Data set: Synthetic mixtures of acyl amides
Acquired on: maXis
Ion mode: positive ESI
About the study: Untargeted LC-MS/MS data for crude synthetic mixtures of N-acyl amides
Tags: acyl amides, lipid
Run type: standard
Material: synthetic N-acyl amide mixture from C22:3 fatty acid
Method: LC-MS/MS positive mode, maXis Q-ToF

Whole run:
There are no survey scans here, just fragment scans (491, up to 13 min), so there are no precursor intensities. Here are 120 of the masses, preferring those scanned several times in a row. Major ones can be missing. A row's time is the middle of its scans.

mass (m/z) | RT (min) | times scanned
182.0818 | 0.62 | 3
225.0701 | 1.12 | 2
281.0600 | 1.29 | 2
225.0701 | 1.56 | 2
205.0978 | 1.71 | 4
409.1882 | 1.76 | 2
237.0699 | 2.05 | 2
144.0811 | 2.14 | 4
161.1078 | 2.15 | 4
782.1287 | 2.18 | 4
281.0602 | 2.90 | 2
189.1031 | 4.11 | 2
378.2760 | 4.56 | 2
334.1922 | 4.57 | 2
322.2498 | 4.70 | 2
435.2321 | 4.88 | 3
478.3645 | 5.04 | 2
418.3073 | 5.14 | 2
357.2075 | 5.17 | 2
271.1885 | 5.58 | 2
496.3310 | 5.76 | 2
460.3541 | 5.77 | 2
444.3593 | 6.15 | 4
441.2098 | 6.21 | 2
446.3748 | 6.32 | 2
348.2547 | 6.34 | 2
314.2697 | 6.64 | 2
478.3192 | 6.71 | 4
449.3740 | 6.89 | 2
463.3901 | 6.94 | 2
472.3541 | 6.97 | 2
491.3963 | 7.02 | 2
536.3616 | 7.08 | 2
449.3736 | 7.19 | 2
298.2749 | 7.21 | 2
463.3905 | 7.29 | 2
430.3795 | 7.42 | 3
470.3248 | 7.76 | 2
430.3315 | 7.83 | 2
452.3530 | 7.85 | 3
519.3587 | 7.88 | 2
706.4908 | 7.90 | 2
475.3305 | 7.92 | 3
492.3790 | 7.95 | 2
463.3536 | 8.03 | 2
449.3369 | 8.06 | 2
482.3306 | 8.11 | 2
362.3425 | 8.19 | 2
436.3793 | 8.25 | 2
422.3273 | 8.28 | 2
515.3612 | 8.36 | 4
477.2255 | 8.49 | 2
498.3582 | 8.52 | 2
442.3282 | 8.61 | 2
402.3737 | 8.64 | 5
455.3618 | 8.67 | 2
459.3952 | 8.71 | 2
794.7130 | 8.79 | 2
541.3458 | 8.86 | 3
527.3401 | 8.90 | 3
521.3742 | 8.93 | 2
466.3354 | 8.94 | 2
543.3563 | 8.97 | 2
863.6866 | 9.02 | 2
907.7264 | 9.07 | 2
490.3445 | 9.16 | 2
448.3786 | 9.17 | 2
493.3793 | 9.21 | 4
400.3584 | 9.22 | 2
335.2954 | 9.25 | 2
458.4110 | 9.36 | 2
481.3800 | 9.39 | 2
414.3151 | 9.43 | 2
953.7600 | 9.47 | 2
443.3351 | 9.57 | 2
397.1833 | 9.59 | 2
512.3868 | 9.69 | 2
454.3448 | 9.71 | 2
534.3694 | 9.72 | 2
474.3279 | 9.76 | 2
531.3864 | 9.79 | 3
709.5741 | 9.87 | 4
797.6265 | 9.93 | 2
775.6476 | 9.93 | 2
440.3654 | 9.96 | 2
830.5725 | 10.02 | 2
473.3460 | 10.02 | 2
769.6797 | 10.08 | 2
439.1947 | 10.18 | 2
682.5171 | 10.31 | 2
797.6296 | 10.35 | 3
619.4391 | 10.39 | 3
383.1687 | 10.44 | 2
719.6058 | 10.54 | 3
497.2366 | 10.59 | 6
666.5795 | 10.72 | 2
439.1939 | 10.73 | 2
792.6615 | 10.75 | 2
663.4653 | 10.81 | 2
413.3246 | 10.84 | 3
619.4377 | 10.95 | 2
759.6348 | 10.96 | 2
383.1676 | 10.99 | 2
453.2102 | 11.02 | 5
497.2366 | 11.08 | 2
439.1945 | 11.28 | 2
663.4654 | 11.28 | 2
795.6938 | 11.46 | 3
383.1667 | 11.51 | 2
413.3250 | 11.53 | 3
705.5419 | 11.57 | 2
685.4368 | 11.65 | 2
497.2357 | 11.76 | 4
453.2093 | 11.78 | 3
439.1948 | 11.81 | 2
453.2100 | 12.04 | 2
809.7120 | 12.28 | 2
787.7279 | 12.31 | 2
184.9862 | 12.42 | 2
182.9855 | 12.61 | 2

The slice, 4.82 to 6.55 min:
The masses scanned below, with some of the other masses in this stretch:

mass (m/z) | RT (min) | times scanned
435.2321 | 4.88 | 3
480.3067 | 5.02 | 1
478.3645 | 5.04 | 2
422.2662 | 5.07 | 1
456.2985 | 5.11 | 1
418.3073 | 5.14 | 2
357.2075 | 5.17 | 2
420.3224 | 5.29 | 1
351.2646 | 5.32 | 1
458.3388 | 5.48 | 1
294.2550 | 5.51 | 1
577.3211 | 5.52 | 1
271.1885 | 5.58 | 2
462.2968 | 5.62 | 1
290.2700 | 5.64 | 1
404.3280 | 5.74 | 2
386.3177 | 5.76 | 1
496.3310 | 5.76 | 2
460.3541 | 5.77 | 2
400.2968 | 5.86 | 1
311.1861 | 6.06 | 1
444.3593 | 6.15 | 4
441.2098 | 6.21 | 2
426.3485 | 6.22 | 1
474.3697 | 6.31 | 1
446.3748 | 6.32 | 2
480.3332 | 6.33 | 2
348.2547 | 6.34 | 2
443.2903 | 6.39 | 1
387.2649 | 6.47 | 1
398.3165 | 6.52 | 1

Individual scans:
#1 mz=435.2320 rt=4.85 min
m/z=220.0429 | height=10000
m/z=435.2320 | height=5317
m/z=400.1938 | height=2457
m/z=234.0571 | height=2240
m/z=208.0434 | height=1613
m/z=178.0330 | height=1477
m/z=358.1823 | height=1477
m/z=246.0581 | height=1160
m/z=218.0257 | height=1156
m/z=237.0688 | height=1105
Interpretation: Tentative composition C23H35N2O4S+.
Assigned peaks: 435.2320: C23H35N2O4S+ precursor; 400.1938: C23H30NO3S+ loss of H2O + NH3; 358.1823: C21H28NO2S+ loss of C2H7NO2; 246.0581: C13H12NO2S+ loss of C10H23NO2; 237.0688: C11H13N2O2S+ loss of C12H22O2; 220.0429: C11H10NO2S+; 208.0434: C10H10NO2S+; 178.0330: C9H8NOS+

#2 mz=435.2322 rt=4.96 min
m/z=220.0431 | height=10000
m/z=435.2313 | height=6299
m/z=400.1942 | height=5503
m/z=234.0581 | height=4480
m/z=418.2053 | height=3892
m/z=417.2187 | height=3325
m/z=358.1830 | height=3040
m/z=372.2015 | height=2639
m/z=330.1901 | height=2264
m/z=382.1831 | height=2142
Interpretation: Tentative composition C23H35N2O4S+.
Assigned peaks: 435.2313: C23H35N2O4S+ precursor; 418.2053: C23H32NO4S+ loss of NH3; 400.1942: C23H30NO3S+ loss of H2O + NH3; 382.1831: C23H28NO2S+ loss of 2 H2O + NH3; 372.2015: C22H30NO2S+ loss of CH5NO2; 358.1830: C21H28NO2S+ loss of C2H7NO2; 330.1901: C20H28NOS+ loss of C3H7NO3; 234.0581: C12H12NO2S+; 220.0431: C11H10NO2S+

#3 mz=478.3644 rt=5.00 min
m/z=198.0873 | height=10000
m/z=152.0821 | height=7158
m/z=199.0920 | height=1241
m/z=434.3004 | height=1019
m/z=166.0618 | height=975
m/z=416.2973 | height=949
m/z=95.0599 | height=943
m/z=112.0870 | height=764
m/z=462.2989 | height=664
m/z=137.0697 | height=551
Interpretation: By mass alone: 152.0821 C7H10N3O+, 112.0870 C5H10N3+, 95.0599 C5H7N2+. Candidate ion formulas, none certain: C27H48N3O4+ 0.25. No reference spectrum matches.

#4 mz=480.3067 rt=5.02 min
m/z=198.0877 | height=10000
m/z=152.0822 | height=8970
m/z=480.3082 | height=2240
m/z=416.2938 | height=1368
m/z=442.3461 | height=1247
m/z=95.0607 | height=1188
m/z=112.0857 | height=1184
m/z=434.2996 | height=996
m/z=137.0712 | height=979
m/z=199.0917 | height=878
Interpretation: Candidate ion formulas, none certain: C25H42N3O6+ 0.66. Top candidate: [M+H]+ of C25H41N3O6. Under C25H42N3O6+: fragment formulas: 416.2938 C24H38N3O3+, 198.0877 C8H12N3O3+, 152.0822 C7H10N3O+, 137.0712 C7H9N2O+, 95.0607 C5H7N2+. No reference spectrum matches.

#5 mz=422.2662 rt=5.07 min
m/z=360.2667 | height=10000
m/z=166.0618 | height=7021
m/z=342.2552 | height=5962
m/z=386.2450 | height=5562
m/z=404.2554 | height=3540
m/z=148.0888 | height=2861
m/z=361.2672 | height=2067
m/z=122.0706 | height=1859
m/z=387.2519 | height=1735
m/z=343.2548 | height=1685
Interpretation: Ion C22H36N3O5+, likely [M+H]+ of C22H35N3O5; structure open.
Assigned peaks: 404.2554: C22H34N3O4+ loss of H2O; 387.2519: C22H33N3O3+•; 386.2450: C22H32N3O3+ loss of 2 H2O; 360.2667: C21H34N3O2+ loss of CH2O3; 342.2552: C21H32N3O+ loss of CH4O4; 166.0618: C7H8N3O2+; 148.0888: C10H12O+•; 122.0706: C6H8N3+

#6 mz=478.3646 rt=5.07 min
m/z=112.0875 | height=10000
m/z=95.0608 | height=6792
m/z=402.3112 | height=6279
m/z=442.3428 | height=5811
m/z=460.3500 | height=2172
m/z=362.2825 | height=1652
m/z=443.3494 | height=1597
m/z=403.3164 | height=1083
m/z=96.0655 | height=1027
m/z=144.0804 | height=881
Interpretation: Losses from the precursor: 2 H2O to 442.3428. Candidate ion formulas, none certain: C27H48N3O4+ 0.67. Top candidate: [M+H]+ of C27H47N3O4. Under C27H48N3O4+: peaks explained: 442.3428 C27H44N3O2+, 402.3112 C24H40N3O2+, 112.0875 C5H10N3+, 95.0608 C5H7N2+. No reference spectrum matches.

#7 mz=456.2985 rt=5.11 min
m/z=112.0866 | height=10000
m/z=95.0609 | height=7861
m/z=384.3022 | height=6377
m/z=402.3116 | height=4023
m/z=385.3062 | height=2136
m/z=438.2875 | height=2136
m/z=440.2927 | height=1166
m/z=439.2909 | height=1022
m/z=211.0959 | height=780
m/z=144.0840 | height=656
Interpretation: Losses from the precursor: H2O to 438.2875. By mass alone: 112.0866 C5H10N3+, 95.0609 C5H7N2+. No formula scored well. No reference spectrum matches.

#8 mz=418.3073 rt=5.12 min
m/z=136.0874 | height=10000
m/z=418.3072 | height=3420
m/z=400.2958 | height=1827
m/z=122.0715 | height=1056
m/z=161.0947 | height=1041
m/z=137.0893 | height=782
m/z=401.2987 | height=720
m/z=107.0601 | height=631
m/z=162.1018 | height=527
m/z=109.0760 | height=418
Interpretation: Tentative composition C24H40N3O3+.
Assigned peaks: 418.3072: C24H40N3O3+ precursor; 400.2958: C24H38N3O2+ loss of H2O; 161.0947: C9H11N3+•; 136.0874: C7H10N3+; 122.0715: C6H8N3+; 109.0760: C6H9N2+; 107.0601: C6H7N2+

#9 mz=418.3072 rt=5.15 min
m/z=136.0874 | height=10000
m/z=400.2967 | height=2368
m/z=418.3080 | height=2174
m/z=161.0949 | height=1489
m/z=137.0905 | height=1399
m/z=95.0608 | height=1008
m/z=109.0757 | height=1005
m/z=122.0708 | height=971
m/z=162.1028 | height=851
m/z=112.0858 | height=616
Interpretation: Tentative composition C24H40N3O3+.
Assigned peaks: 418.3080: C24H40N3O3+ precursor; 400.2967: C24H38N3O2+ loss of H2O; 162.1028: C9H12N3+; 161.0949: C9H11N3+•; 136.0874: C7H10N3+; 122.0708: C6H8N3+; 109.0757: C6H9N2+; 95.0608: C5H7N2+

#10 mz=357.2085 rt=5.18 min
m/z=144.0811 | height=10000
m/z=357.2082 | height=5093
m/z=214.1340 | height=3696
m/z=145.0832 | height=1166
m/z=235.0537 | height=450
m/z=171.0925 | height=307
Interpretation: Tentative composition C23H25N4+.
Assigned peaks: 357.2082: C23H25N4+ precursor; 214.1340: C13H16N3+ loss of C10H9N

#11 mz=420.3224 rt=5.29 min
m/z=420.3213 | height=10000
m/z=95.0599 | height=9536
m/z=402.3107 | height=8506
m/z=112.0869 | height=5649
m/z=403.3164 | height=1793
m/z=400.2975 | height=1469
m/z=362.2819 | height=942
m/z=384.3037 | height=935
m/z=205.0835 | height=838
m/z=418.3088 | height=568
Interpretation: Ion C24H42N3O3+, likely [M+H]+ of C24H41N3O3; structure open.
Assigned peaks: 420.3213: C24H42N3O3+ precursor; 402.3107: C24H40N3O2+ loss of H2O; 384.3037: C24H38N3O+ loss of 2 H2O; 362.2819: C21H36N3O2+ loss of C3H6O; 112.0869: C5H10N3+; 95.0599: C5H7N2+

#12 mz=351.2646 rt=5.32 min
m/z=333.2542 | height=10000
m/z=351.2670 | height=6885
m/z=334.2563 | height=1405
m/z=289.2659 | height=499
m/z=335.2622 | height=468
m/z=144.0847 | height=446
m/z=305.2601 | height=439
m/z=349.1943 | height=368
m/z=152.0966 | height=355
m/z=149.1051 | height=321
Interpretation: Composition C20H35N2O3+; not identified further.
Assigned peaks: 351.2670: C20H35N2O3+ precursor; 333.2542: C20H33N2O2+ loss of H2O; 305.2601: C19H33N2O+ loss of CH2O2; 289.2659: C19H33N2+ loss of CH2O3

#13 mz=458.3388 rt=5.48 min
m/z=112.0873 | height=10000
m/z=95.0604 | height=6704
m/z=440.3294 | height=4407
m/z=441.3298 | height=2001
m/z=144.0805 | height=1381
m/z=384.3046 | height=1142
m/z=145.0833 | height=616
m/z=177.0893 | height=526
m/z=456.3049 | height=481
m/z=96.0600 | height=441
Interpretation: Composition C27H44N3O3+; not identified further.
Assigned peaks: 440.3294: C27H42N3O2+ loss of H2O; 384.3046: C26H40O2+•; 112.0873: C5H10N3+; 95.0604: C5H7N2+

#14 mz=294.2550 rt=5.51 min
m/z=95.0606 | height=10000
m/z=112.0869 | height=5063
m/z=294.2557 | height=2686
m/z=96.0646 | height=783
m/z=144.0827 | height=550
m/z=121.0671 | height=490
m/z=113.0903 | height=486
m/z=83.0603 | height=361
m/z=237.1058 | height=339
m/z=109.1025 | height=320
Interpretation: Ion C17H32N3O+, likely [M+H]+ of C17H31N3O; structure open. Likely class: Fatty Acyls.
Assigned peaks: 294.2557: C17H32N3O+ precursor; 112.0869: C5H10N3+ loss of C12H22O; 95.0606: C5H7N2+ loss of C12H25NO

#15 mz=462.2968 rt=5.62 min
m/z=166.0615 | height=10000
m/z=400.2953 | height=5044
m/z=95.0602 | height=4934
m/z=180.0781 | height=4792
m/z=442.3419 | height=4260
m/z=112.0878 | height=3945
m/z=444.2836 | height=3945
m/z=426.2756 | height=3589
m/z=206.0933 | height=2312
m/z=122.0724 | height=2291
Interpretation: Tentative composition C25H40N3O5+.
Assigned peaks: 426.2756: C25H36N3O3+ loss of 2 H2O; 400.2953: C24H38N3O2+ loss of CH2O3; 206.0933: C10H12N3O2+; 166.0615: C7H8N3O2+; 122.0724: C6H8N3+; 112.0878: C5H10N3+; 95.0602: C5H7N2+

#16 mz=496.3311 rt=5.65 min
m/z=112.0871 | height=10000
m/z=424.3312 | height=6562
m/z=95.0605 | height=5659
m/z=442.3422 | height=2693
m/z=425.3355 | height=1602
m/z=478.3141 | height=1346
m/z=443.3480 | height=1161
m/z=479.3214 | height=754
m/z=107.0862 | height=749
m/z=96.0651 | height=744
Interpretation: By mass alone: 112.0871 C5H10N3+, 107.0862 C8H11+, 95.0605 C5H7N2+. No formula scored well. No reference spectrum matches.

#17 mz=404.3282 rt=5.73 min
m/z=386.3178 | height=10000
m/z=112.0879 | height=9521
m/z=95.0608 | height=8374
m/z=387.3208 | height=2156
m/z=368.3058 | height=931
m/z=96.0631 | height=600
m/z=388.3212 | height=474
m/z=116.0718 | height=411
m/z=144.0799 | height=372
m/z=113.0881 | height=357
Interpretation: Ion C24H42N3O2+, likely [M+H]+ of C24H41N3O2; structure open.
Assigned peaks: 386.3178: C24H40N3O+ loss of H2O; 368.3058: C24H38N3+ loss of 2 H2O; 116.0718: C5H10NO2+; 112.0879: C5H10N3+; 95.0608: C5H7N2+

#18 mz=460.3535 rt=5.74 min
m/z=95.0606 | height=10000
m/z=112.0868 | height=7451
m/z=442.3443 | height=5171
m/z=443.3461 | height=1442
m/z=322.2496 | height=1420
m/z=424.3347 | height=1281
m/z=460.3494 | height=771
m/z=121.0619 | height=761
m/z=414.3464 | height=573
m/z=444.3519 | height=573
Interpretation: Ion C27H46N3O3+, likely [M+H]+ of C27H45N3O3; structure open. Likely class: Fatty Acyls.
Assigned peaks: 460.3494: C27H46N3O3+ precursor; 442.3443: C27H44N3O2+ loss of H2O; 424.3347: C27H42N3O+ loss of 2 H2O; 322.2496: C18H32N3O2+ loss of C9H14O; 121.0619: C3H9N2O3+; 112.0868: C5H10N3+; 95.0606: C5H7N2+
Candidates for C27H45N3O3 [M+H]+, with the chance of each: 13% CCCCCC(O)C=CC1CCC(=O)C1CCCCCCCCC(=O)NCCc1cnc[nH]1 (in silico); 3% CCCCCCC=CC1C(O)CC(=O)C1CCCCCCCCC(=O)NCCc1cnc[nH]1 (in silico); 84% other

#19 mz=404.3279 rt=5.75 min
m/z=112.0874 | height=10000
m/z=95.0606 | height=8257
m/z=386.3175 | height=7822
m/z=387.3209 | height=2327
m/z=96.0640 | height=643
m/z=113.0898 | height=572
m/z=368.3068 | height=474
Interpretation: Ion C24H42N3O2+, likely [M+H]+ of C24H41N3O2; structure open. Likely class: Fatty Acyls.
Assigned peaks: 386.3175: C24H40N3O+ loss of H2O; 368.3068: C24H38N3+ loss of 2 H2O; 112.0874: C5H10N3+; 95.0606: C5H7N2+

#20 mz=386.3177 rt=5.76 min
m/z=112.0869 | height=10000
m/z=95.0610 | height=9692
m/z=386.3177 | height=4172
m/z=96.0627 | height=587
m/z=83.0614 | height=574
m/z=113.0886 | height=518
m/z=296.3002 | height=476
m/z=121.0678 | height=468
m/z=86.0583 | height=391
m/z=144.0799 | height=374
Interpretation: Appears at about the same time as scan 17, and the two masses fit one molecule, C24H41N3O2, as [M+H]+ there and [M+H-H2O]+ here. The ion is then C24H40N3O+.
Assigned peaks: 386.3177: C24H40N3O+ precursor; 112.0869: C5H10N3+; 95.0610: C5H7N2+; 83.0614: C4H7N2+
Candidates for C24H39N3O [M+H]+, with the chance of each: 11% CCC=CCC=CCC=CCCCCCCCCC(=O)NCCc1ncc[nH]1 (in silico); 89% other

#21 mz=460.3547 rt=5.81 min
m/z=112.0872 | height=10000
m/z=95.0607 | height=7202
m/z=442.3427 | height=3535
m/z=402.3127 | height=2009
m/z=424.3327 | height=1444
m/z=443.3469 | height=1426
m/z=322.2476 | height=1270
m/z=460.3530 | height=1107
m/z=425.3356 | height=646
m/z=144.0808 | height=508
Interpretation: Level 3: related to *NCCc1ncc[nH]1 with * = one 22:4 acyl chain, with +H2O2 (+34.0055 Da). Formula C27H45N3O3, [M+H]+. Likely change: two hydroxyls across a double bond. The formula is firmer than the structure.
Assigned peaks: 460.3530: C27H46N3O3+ precursor; 442.3427: C27H44N3O2+ loss of H2O; 112.0872: C5H10N3+; 95.0607: C5H7N2+

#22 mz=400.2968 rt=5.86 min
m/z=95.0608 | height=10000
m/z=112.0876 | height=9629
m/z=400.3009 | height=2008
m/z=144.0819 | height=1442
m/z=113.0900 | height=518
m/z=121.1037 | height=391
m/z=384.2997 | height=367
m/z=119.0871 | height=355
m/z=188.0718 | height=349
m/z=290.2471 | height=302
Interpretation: Tentative composition C24H38N3O2+.
Assigned peaks: 400.3009: C24H38N3O2+ precursor; 112.0876: C5H10N3+; 95.0608: C5H7N2+

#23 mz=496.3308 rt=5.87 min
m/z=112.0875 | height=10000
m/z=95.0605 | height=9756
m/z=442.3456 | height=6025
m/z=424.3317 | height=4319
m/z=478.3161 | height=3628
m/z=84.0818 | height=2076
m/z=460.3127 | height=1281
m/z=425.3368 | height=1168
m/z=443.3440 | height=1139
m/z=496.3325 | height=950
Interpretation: By mass alone: 95.0605 C5H7N2+, 84.0818 C5H10N+. No formula scored well. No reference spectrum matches.

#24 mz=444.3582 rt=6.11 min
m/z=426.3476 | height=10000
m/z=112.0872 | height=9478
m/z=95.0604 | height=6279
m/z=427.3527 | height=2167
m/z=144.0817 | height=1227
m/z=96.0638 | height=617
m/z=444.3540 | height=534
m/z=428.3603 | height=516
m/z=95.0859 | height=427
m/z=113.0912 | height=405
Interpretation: Ion C27H46N3O2+, likely [M+H]+ of C27H45N3O2; structure open. Likely class: Fatty Acyls.
Assigned peaks: 444.3540: C27H46N3O2+ precursor; 426.3476: C27H44N3O+ loss of H2O; 112.0872: C5H10N3+; 95.0859: C7H11+; 95.0604: C5H7N2+

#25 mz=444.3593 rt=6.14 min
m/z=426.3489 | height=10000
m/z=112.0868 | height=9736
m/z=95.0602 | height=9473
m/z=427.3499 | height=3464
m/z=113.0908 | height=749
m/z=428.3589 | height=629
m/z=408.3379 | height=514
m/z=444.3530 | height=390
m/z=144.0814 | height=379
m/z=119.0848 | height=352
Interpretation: Ion C27H46N3O2+, likely [M+H]+ of C27H45N3O2; structure open.
Assigned peaks: 426.3489: C27H44N3O+ loss of H2O; 408.3379: C27H42N3+ loss of 2 H2O; 112.0868: C5H10N3+; 95.0602: C5H7N2+

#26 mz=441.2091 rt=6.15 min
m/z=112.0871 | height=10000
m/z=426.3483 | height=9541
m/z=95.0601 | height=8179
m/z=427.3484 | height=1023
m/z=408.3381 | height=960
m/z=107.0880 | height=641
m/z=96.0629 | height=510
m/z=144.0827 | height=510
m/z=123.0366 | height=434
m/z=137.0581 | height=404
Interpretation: By mass alone: 112.0871 C5H10N3+, 95.0601 C5H7N2+. No formula scored well. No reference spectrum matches.

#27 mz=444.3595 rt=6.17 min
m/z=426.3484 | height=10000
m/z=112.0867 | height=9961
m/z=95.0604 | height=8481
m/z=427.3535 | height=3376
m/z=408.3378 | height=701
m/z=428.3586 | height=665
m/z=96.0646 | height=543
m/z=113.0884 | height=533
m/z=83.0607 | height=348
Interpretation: Ion C27H46N3O2+, likely [M+H]+ of C27H45N3O2; structure open.
Assigned peaks: 426.3484: C27H44N3O+ loss of H2O; 408.3378: C27H42N3+ loss of 2 H2O; 112.0867: C5H10N3+; 95.0604: C5H7N2+

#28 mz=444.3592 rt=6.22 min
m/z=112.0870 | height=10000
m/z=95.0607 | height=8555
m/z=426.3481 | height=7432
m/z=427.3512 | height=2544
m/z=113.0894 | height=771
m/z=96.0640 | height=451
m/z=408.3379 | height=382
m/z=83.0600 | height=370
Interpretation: Ion C27H46N3O2+, likely [M+H]+ of C27H45N3O2; structure open.
Assigned peaks: 426.3481: C27H44N3O+ loss of H2O; 112.0870: C5H10N3+; 95.0607: C5H7N2+

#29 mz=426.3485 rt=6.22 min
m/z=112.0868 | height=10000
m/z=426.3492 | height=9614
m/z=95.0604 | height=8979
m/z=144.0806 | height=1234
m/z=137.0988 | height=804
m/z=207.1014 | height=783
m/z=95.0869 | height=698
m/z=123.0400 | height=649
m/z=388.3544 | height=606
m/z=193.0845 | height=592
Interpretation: Elutes with scan 24, and the two masses fit one molecule, C27H45N3O2, as [M+H]+ there and [M+H-H2O]+ here. So this ion is probably C27H44N3O+.
Assigned peaks: 426.3492: C27H44N3O+ precursor; 112.0868: C5H10N3+; 95.0604: C5H7N2+

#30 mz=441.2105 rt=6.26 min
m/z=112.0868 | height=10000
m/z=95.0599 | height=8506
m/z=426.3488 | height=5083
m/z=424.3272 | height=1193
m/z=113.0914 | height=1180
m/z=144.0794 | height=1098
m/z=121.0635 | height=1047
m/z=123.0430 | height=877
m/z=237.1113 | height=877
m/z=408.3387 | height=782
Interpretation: By mass alone: 112.0868 C5H10N3+, 95.0599 C5H7N2+. No formula scored well. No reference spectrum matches.

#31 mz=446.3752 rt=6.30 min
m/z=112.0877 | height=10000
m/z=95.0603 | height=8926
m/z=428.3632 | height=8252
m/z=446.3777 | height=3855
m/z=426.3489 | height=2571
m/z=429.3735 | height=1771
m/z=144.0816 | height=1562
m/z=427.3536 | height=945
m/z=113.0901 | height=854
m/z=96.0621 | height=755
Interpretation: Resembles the [M+H]+ spectrum of *NCCc1ncc[nH]1 with * = one 22:3 acyl chain (m/z 428.3635); the precursor differs by +H2O. That gives C27H48N3O2+. Likely change: water added: a hydrated form, or a less dehydrated ion of the same compound. The scaffold is a hypothesis.
Assigned peaks: 446.3777: C27H48N3O2+ precursor; 429.3735: C27H47N3O+•; 428.3632: C27H46N3O+ loss of H2O; 112.0877: C5H10N3+; 95.0603: C5H7N2+

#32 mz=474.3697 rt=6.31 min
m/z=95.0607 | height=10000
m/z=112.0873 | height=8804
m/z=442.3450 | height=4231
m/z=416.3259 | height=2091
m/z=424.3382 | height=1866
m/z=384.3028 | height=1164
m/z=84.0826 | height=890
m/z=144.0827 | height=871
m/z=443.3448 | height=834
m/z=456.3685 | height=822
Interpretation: Tentative composition C28H48N3O3+.
Assigned peaks: 442.3450: C27H44N3O2+ loss of CH4O; 416.3259: C25H42N3O2+ loss of C3H6O; 384.3028: C24H38N3O+ loss of C4H10O2; 112.0873: C5H10N3+; 95.0607: C5H7N2+

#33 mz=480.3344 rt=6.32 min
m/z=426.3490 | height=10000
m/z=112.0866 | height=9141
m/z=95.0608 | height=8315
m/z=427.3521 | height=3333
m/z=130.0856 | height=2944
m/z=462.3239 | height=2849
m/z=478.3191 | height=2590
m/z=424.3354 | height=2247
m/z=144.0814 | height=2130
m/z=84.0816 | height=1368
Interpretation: Losses from the precursor: H2O to 462.3239. By mass alone: 112.0866 C5H10N3+, 95.0608 C5H7N2+, 84.0816 C5H10N+. No formula scored well. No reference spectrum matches.

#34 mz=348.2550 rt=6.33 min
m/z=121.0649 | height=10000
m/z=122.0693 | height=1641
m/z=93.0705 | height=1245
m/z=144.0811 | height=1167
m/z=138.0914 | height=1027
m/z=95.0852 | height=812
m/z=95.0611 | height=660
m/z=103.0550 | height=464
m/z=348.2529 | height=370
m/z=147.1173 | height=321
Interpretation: Composition C21H34NO3+; not identified further.
Assigned peaks: 348.2529: C21H34NO3+ precursor; 138.0914: C8H12NO+; 121.0649: C8H9O+; 103.0550: C8H7+; 95.0852: C7H11+; 93.0705: C7H9+

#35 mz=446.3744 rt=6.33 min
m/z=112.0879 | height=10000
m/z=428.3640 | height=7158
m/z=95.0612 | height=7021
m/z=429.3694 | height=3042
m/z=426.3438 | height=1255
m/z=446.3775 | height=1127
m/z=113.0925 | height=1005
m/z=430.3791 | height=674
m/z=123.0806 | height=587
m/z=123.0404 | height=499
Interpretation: Tentative composition C27H48N3O2+. Likely class: Fatty Acyls.
Assigned peaks: 446.3775: C27H48N3O2+ precursor; 428.3640: C27H46N3O+ loss of H2O; 123.0806: C8H11O+; 112.0879: C5H10N3+; 95.0612: C5H7N2+

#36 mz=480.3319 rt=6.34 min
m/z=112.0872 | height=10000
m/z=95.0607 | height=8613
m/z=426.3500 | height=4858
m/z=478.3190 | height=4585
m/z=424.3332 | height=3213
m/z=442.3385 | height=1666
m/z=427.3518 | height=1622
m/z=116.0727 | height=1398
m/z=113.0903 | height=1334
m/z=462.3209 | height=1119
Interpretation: Losses from the precursor: H2O to 462.3209. By mass alone: 95.0607 C5H7N2+. No formula scored well. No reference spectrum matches.

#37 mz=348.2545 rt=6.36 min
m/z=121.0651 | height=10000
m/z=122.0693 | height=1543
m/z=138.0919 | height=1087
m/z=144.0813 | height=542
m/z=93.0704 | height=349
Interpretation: Composition C21H34NO3+; not identified further.
Assigned peaks: 138.0919: C8H12NO+; 121.0651: C8H9O+

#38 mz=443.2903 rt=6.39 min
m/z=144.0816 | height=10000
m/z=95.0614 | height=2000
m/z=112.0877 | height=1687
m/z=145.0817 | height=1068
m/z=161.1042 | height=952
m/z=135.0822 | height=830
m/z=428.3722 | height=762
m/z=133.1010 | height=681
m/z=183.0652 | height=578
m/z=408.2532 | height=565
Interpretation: Tentative composition C26H39N2O4+.
Assigned peaks: 408.2532: C26H34NO3+ loss of H2O + NH3; 183.0652: C9H11O4+; 133.1010: C10H13+; 95.0614: C5H7N2+

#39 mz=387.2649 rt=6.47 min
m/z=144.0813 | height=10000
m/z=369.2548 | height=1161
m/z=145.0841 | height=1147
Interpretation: Ion C23H35N2O3+, likely [M+H]+ of C23H34N2O3; structure open. Likely class: Indoles and derivatives.
Assigned peaks: 369.2548: C23H33N2O2+ loss of H2O
Candidates for C23H34N2O3 [M+H]+, with the chance of each: 19% O=C(O)CCCCCCCCCCCC(=O)NCCc1c[nH]c2ccccc12 (in silico); 81% other

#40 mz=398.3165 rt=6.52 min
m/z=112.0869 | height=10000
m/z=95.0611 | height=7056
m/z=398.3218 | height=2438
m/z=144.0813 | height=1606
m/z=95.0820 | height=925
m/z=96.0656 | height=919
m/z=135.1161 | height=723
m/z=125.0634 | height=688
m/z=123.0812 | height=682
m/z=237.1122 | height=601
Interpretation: Ion C25H40N3O+, likely [M+H]+ of C25H39N3O; structure open.
Assigned peaks: 398.3218: C25H40N3O+ precursor; 135.1161: C10H15+; 123.0812: C8H11O+; 112.0869: C5H10N3+; 95.0611: C5H7N2+

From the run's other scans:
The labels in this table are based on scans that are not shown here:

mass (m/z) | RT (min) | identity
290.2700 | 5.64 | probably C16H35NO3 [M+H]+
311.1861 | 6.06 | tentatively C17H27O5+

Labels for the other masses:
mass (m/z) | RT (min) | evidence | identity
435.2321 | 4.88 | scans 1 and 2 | tentatively C23H35N2O4S+
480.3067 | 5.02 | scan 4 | no label
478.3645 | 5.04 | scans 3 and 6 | no label
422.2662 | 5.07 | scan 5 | probably C22H35N3O5 [M+H]+
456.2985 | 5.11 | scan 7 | no label
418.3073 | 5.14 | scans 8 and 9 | tentatively C24H40N3O3+
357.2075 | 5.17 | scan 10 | tentatively C23H25N4+
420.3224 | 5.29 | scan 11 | probably C24H41N3O3 [M+H]+
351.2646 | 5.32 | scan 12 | C20H35N2O3+
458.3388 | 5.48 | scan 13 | C27H44N3O3+
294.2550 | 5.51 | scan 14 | probably C17H31N3O [M+H]+
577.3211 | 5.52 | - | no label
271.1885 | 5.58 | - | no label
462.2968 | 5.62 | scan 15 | tentatively C25H40N3O5+
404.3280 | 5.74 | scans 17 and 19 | probably C24H41N3O2 [M+H]+
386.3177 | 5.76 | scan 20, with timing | probably [M+H-H2O]+ of the molecule that gives 404.3280 (C24H41N3O2)
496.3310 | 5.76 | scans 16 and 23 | no label
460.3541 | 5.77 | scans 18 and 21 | probably C27H45N3O3 [M+H]+
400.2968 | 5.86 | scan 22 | tentatively C24H38N3O2+
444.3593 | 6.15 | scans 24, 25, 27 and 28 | probably C27H45N3O2 [M+H]+
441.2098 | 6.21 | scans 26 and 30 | no label
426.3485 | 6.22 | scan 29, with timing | probably [M+H-H2O]+ of the molecule that gives 444.3593 (C27H45N3O2)
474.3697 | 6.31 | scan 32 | tentatively C28H48N3O3+
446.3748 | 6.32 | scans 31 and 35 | C27H48N3O2+
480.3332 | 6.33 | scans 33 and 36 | no label
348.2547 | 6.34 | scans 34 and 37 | C21H34NO3+
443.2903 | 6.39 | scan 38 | tentatively C26H39N2O4+
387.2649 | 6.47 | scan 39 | probably C23H34N2O3 [M+H]+
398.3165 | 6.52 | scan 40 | probably C25H39N3O [M+H]+

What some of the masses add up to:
- At 5.74 min, 2 masses probably come from one molecule, C24H41N3O2: 404.3280 [M+H]+ and 386.3177 [M+H-H2O]+.
- At 6.15 min, 2 masses probably come from one molecule, C27H45N3O2: 444.3593 [M+H]+ and 426.3485 [M+H-H2O]+.